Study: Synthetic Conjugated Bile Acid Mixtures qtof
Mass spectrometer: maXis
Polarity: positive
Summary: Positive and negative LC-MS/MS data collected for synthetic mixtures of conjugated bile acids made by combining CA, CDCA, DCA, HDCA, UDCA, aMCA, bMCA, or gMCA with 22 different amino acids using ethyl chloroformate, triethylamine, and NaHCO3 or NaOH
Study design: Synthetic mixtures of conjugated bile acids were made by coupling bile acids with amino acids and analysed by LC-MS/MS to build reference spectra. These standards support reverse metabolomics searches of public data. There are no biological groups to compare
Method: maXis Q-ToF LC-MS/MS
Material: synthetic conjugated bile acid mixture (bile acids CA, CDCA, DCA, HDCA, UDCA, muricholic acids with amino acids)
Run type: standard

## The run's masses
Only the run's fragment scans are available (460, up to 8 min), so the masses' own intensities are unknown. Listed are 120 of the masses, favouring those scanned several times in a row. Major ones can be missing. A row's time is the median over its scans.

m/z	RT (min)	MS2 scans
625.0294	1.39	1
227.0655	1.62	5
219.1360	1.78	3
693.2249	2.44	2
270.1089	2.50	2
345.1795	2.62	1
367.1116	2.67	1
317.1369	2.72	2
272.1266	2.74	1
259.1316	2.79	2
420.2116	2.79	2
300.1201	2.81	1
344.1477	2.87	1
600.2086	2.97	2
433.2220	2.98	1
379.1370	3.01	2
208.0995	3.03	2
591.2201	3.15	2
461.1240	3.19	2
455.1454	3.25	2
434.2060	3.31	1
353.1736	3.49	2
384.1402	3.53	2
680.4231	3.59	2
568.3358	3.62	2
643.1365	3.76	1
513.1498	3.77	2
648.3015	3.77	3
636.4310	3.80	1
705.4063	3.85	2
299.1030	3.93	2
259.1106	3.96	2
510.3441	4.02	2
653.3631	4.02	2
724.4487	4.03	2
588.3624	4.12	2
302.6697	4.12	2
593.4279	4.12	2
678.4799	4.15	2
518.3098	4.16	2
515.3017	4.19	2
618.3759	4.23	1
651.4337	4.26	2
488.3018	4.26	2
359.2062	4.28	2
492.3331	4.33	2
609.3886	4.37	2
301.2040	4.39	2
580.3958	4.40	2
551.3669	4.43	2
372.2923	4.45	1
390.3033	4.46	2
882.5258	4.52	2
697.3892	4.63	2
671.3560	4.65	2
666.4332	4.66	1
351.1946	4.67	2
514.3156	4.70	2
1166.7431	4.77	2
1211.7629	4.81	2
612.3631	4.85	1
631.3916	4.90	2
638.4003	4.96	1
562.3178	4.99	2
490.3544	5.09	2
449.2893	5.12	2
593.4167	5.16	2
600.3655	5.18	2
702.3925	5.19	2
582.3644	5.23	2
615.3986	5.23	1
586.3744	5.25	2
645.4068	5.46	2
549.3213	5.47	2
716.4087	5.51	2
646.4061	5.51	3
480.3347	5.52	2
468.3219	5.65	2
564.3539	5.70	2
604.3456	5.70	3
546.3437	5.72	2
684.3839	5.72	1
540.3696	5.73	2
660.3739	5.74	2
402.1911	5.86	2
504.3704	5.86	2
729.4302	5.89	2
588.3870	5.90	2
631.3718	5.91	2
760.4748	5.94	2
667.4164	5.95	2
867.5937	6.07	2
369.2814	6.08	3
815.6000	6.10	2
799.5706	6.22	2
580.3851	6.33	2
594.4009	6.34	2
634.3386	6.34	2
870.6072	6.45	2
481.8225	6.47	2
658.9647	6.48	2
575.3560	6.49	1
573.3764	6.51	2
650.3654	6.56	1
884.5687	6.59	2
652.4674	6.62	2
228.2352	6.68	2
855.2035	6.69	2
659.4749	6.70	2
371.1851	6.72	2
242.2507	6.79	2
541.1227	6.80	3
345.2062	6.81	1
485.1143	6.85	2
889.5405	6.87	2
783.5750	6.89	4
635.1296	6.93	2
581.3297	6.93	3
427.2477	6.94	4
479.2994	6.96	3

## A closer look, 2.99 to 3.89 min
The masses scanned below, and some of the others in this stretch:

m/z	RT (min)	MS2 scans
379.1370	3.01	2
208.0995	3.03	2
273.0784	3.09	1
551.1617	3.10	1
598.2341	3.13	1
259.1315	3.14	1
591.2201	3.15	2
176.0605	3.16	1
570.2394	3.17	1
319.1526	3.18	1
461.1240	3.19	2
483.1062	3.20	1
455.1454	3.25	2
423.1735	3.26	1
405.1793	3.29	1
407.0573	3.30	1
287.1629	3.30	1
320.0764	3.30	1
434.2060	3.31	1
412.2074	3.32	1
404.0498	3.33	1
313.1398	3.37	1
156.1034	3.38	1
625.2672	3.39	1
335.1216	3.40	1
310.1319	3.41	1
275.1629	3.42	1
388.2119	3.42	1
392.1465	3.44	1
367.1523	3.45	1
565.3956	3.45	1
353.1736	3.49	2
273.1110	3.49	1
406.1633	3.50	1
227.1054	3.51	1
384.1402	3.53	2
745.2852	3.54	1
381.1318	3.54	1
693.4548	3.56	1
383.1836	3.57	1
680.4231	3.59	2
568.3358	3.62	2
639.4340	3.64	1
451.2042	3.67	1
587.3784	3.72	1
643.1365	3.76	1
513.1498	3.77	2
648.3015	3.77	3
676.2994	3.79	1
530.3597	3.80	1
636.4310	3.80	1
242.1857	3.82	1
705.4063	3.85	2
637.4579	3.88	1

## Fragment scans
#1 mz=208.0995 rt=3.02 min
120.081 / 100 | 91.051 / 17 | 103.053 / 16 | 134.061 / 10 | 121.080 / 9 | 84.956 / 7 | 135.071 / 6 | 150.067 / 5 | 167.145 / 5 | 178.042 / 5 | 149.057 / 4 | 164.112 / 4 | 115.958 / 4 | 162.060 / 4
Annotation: Formula candidates: C8H18NO3S+, score 0.20. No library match.

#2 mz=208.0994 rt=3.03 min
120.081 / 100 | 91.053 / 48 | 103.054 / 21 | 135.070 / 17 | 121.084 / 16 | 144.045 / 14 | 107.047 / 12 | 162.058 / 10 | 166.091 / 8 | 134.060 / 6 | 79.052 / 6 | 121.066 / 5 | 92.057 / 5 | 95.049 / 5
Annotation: Formula candidates: C11H14NO3+, score 0.36; C8H18NO3S+, score 0.20. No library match.

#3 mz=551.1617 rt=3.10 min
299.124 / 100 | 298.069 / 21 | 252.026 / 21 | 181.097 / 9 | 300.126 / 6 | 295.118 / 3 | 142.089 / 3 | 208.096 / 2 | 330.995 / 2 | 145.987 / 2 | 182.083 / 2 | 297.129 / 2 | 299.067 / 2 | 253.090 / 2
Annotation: Formula candidates: C23H27N4O12+, score 0.10. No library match.

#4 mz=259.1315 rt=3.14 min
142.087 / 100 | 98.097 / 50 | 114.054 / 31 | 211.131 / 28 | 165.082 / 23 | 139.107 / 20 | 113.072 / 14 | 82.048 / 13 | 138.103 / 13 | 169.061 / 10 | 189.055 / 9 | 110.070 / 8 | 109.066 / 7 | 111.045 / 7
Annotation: Losses from the precursor: CH4S to 211.131, C6H10O4 to 113.072. By mass alone: 113.072 C5H9N2O+, 98.097 C6H12N+. Formula: undetermined. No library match.

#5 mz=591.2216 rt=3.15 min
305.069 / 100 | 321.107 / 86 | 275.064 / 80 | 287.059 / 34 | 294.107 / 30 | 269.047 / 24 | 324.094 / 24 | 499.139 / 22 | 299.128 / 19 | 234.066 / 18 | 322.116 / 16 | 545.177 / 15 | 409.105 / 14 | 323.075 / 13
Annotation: Losses from the precursor: C2H6O to 545.177. Formula: undetermined. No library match.

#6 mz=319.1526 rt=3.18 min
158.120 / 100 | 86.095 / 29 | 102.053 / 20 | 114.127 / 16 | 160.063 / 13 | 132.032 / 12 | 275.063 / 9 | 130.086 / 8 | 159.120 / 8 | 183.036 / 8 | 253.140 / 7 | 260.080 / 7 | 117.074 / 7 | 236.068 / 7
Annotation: By mass alone: 158.120 C8H16NO2+, 114.127 C7H16N+. Formula: undetermined. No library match.

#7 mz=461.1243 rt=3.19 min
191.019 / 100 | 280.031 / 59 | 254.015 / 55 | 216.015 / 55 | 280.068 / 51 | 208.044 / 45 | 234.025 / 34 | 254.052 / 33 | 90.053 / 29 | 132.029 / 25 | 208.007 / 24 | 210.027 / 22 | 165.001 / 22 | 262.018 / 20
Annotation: Formula candidates: C18H25N2O10S+, score 0.11. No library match.

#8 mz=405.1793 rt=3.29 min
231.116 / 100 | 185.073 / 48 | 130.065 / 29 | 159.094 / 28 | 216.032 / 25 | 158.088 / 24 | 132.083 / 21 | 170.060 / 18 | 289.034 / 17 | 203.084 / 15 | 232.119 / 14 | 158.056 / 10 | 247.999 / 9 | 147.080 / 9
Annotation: Formula: undetermined. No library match.

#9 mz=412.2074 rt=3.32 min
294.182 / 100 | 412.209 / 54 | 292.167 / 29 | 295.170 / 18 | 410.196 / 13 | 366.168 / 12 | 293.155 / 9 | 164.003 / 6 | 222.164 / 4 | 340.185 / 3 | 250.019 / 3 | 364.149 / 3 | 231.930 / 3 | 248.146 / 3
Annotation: Losses from the precursor: C2H6O to 366.168. Formula candidates: C19H30N3O7+, score 0.10. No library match.

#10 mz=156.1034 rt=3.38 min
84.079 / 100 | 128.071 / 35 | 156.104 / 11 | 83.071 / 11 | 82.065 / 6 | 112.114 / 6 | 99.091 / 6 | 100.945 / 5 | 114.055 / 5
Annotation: Ion C8H14NO2+, likely [M+H]+ of C8H13NO2; structure open. Some main peaks are unassigned, so the spectrum may be mixed.

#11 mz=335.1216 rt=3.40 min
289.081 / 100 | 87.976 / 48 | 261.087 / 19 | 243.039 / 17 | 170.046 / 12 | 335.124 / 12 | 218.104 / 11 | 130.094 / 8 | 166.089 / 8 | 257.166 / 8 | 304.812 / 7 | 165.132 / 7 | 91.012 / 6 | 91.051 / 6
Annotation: [M+H]+ of C17H19FN2O2S; best candidate, uncertain: CCOC(=O)c1c(-c2ccc(F)cc2)nc(SC)nc1C(C)C. Estimated probability 0.67.
Chance of each structure for C17H19FN2O2S [M+H]+: CCOC(=O)c1c(-c2ccc(F)cc2)nc(SC)nc1C(C)C (67%) | not listed (33%)
Peaks: 91.051 = C2H7N2O2+ | 170.046 = C8H9FNS+ (loss of C9H11NO2) | 261.087 = C14H14FN2S+ (loss of C3H6O2) | 289.081 = C15H14FN2OS+ (loss of C2H6O) | 335.124 = precursor

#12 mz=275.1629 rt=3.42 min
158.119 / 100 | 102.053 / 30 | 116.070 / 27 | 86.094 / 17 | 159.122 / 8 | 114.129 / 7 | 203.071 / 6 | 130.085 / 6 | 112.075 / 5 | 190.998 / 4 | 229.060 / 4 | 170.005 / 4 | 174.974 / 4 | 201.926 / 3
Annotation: By mass alone: 116.070 C5H10NO2+, 114.129 C7H16N+. Formula: undetermined. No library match.

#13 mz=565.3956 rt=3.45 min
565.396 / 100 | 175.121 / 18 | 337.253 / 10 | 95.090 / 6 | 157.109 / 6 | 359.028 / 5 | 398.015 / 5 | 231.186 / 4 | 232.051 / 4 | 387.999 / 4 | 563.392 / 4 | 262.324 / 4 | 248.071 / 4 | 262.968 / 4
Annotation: Likely Arg-CA, CC(CCC(=O)NC(CCCNC(=N)N)C(=O)O)C1CCC2C3C(O)CC4CC(O)CCC4(C)C3CC(O)C12C or a close isomer (C30H52N4O6, [M+H]+). Estimated probability 0.74. Class: Steroids and steroid derivatives. A better scan would help confirm this.
Peaks: 157.109 = C6H13N4O+ | 175.121 = C6H15N4O2+ | 231.186 = C15H23N2+ | 248.071 = C16H10NO2+ | 337.253 = C19H33N2O3+

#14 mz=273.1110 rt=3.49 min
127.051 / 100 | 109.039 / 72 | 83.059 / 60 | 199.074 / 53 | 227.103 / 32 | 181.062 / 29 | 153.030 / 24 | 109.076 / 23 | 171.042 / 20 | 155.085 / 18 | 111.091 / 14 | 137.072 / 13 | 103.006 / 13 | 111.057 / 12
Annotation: Ion C11H17N2O6+, likely [M+H]+ of C11H16N2O6; structure open. Estimated probability 0.88. Class: Carboxylic acids and derivatives.
Peaks: 109.039 = C5H5N2O+ (loss of C6H12O5) | 109.076 = C6H9N2+ (loss of C5H8O6) | 111.057 = C5H7N2O+ (loss of C6H10O5) | 111.091 = C6H11N2+ (loss of C5H6O6) | 127.051 = C5H7N2O2+ (loss of C6H10O4) | 137.072 = C7H9N2O+ (loss of C4H8O5) | 153.030 = C6H5N2O3+ (loss of C5H12O3) | 171.042 = C6H7N2O4+ (loss of C5H10O2) | 181.062 = C8H9N2O3+ (loss of C3H8O3) | 199.074 = C8H11N2O4+ (loss of C3H6O2) | 227.103 = C10H15N2O4+ (loss of CH2O2)

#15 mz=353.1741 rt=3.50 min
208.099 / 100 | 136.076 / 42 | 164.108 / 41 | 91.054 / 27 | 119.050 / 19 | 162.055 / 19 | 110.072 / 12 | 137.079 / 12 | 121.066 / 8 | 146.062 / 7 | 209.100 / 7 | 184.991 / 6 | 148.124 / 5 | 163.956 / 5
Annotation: Formula candidates: C14H29N2O6S+, score 0.11. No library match.

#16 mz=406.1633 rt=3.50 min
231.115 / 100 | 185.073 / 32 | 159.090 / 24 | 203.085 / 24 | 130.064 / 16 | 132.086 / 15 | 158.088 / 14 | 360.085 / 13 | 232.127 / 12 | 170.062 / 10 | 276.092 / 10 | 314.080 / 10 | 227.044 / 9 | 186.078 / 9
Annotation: Losses from the precursor: C8H13NO5 to 203.085. Formula: undetermined. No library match.

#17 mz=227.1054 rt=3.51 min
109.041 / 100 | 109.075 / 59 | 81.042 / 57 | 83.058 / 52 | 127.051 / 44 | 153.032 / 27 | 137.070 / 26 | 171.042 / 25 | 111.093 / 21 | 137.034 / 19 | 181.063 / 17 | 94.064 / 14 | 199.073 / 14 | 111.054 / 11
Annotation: Losses from the precursor: C2H6O to 181.063, C4H8 to 171.042. By mass alone: 111.093 C6H11N2+. Formula: undetermined. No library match.

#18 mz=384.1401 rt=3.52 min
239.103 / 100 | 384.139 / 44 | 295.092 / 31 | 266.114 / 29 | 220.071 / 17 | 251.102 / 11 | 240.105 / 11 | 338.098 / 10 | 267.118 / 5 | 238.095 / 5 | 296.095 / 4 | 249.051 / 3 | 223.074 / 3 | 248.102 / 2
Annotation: Formula candidates: C16H22N3O8+, score 0.59. The first would be C16H21N3O8 as [M+H]+. If C16H22N3O8+: assigned product ions: 338.098 C14H16N3O7+, 295.092 C13H15N2O6+, 266.114 C12H16N3O4+, 251.102 C12H15N2O4+, 239.103 C11H15N2O4+, 238.095 C8H16NO7+, 220.071 C10H10N3O3+. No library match.

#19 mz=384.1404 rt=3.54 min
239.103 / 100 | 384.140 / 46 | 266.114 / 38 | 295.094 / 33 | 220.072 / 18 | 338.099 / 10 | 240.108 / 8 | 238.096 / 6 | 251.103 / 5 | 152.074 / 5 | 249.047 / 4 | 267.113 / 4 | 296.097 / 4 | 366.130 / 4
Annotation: Losses from the precursor: C2H6O to 338.099. Formula candidates: C16H22N3O8+, score 0.77; C14H27NO9P+, score 0.11. The first would be C16H21N3O8 as [M+H]+. If C16H22N3O8+: fragments: 338.099 C14H16N3O7+, 295.094 C13H15N2O6+, 266.114 C12H16N3O4+, 251.103 C12H15N2O4+, 239.103 C11H15N2O4+, 220.072 C10H10N3O3+. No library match.

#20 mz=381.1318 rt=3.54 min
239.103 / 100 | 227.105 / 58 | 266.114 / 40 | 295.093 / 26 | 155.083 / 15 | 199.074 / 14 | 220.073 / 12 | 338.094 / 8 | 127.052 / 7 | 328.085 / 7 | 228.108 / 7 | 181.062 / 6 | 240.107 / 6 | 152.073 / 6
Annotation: Formula candidates: C17H21N2O8+, score 0.16. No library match.

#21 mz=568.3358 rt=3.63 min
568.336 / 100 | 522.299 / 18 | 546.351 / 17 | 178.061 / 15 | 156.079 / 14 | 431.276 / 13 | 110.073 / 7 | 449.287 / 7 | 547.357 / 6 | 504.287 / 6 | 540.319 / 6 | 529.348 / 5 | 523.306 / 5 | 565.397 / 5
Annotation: Ion formula C30H47N3NaO6+; adduct and structure open. Estimated probability 0.99. Class: Steroids and steroid derivatives.
Peaks: 522.299 = C28H41N3NaO5+ (loss of C2H6O) | 568.336 = precursor

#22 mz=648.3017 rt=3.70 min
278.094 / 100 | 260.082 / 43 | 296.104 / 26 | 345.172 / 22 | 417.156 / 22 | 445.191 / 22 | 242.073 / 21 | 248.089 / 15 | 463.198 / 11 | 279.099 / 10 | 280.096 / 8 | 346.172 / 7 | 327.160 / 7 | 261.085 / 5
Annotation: Formula candidates: C33H46NO12+, score 0.17. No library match.

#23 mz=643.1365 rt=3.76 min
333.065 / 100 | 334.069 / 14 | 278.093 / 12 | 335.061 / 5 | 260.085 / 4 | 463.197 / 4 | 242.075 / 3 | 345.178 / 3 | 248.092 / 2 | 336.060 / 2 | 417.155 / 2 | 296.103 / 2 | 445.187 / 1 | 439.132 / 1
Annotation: Best ion formula, uncertain: C24H28N8NaO8S2+. Estimated probability 0.79.

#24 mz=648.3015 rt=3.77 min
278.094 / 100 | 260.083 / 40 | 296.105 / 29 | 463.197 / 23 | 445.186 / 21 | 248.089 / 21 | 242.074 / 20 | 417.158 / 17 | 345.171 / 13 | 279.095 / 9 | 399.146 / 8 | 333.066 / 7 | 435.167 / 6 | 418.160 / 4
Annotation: Formula candidates: C33H46NO12+, score 0.14. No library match.

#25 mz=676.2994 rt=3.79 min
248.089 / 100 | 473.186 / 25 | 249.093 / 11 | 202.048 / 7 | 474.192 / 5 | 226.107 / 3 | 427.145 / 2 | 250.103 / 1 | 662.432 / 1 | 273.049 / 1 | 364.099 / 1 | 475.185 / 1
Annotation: Formula candidates: C34H46NO13+, score 0.12. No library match.

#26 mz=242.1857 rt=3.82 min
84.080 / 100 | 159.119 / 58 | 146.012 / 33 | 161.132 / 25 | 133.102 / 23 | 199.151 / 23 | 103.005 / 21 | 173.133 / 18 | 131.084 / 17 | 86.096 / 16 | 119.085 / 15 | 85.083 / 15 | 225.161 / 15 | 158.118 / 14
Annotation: Losses from the precursor: NH3 to 225.161. By mass alone: 86.096 C5H12N+, 84.080 C5H10N+. Commonly read as 86.096 (leucine or isoleucine immonium), 84.080 (lysine or pipecolate immonium), though other structures fit. Formula: undetermined. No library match.

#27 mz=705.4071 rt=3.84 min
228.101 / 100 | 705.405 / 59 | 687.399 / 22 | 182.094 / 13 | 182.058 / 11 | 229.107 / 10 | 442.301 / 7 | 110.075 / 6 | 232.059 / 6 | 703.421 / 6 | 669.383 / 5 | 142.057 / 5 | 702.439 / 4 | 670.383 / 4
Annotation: Losses from the precursor: H2O to 687.399. Formula candidates: C41H57N2O8+, score 0.16. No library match.

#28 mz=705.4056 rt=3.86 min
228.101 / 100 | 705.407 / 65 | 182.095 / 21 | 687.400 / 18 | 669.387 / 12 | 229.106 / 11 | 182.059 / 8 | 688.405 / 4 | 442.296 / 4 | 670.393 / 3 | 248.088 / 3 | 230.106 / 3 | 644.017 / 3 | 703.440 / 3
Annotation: Losses from the precursor: H2O to 687.400, 2 H2O to 669.387. Formula: undetermined. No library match.

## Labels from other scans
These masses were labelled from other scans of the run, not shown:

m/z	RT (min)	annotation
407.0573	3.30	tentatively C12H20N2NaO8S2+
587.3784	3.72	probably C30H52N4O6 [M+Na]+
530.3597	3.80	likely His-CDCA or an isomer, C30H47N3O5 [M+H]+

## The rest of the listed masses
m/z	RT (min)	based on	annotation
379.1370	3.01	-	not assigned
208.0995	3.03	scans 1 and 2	not assigned
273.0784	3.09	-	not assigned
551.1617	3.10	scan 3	not assigned
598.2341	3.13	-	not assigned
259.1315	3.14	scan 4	not assigned
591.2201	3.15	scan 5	not assigned
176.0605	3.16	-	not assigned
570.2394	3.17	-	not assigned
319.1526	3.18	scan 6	not assigned
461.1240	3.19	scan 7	not assigned
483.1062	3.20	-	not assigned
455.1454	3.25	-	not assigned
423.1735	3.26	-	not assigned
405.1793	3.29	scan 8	not assigned
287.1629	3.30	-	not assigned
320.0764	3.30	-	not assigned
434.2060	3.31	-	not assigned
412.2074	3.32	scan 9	not assigned
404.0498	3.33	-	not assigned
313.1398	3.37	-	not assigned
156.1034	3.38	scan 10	probably C8H13NO2 [M+H]+ (the spectrum may be mixed)
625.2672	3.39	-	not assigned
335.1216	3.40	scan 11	tentatively CCOC(=O)c1c(-c2ccc(F)cc2)nc(SC)nc1C(C)C, C17H19FN2O2S [M+H]+
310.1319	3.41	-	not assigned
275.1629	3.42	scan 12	not assigned
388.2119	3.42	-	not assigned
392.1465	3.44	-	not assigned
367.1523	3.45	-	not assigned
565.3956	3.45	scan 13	likely Arg-CA or an isomer, C30H52N4O6 [M+H]+
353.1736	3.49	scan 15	not assigned
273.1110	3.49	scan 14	probably C11H16N2O6 [M+H]+
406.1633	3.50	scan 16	not assigned
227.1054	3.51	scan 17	not assigned
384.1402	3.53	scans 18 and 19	not assigned
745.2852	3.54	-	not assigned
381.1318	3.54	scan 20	not assigned
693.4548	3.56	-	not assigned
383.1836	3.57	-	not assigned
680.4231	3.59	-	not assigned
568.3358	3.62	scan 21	C30H47N3NaO6+
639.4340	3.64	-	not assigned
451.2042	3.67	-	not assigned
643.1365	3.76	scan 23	tentatively C24H28N8NaO8S2+
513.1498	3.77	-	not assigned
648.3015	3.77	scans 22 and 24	not assigned
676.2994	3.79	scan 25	not assigned
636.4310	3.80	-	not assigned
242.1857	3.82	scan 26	not assigned
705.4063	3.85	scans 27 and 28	not assigned
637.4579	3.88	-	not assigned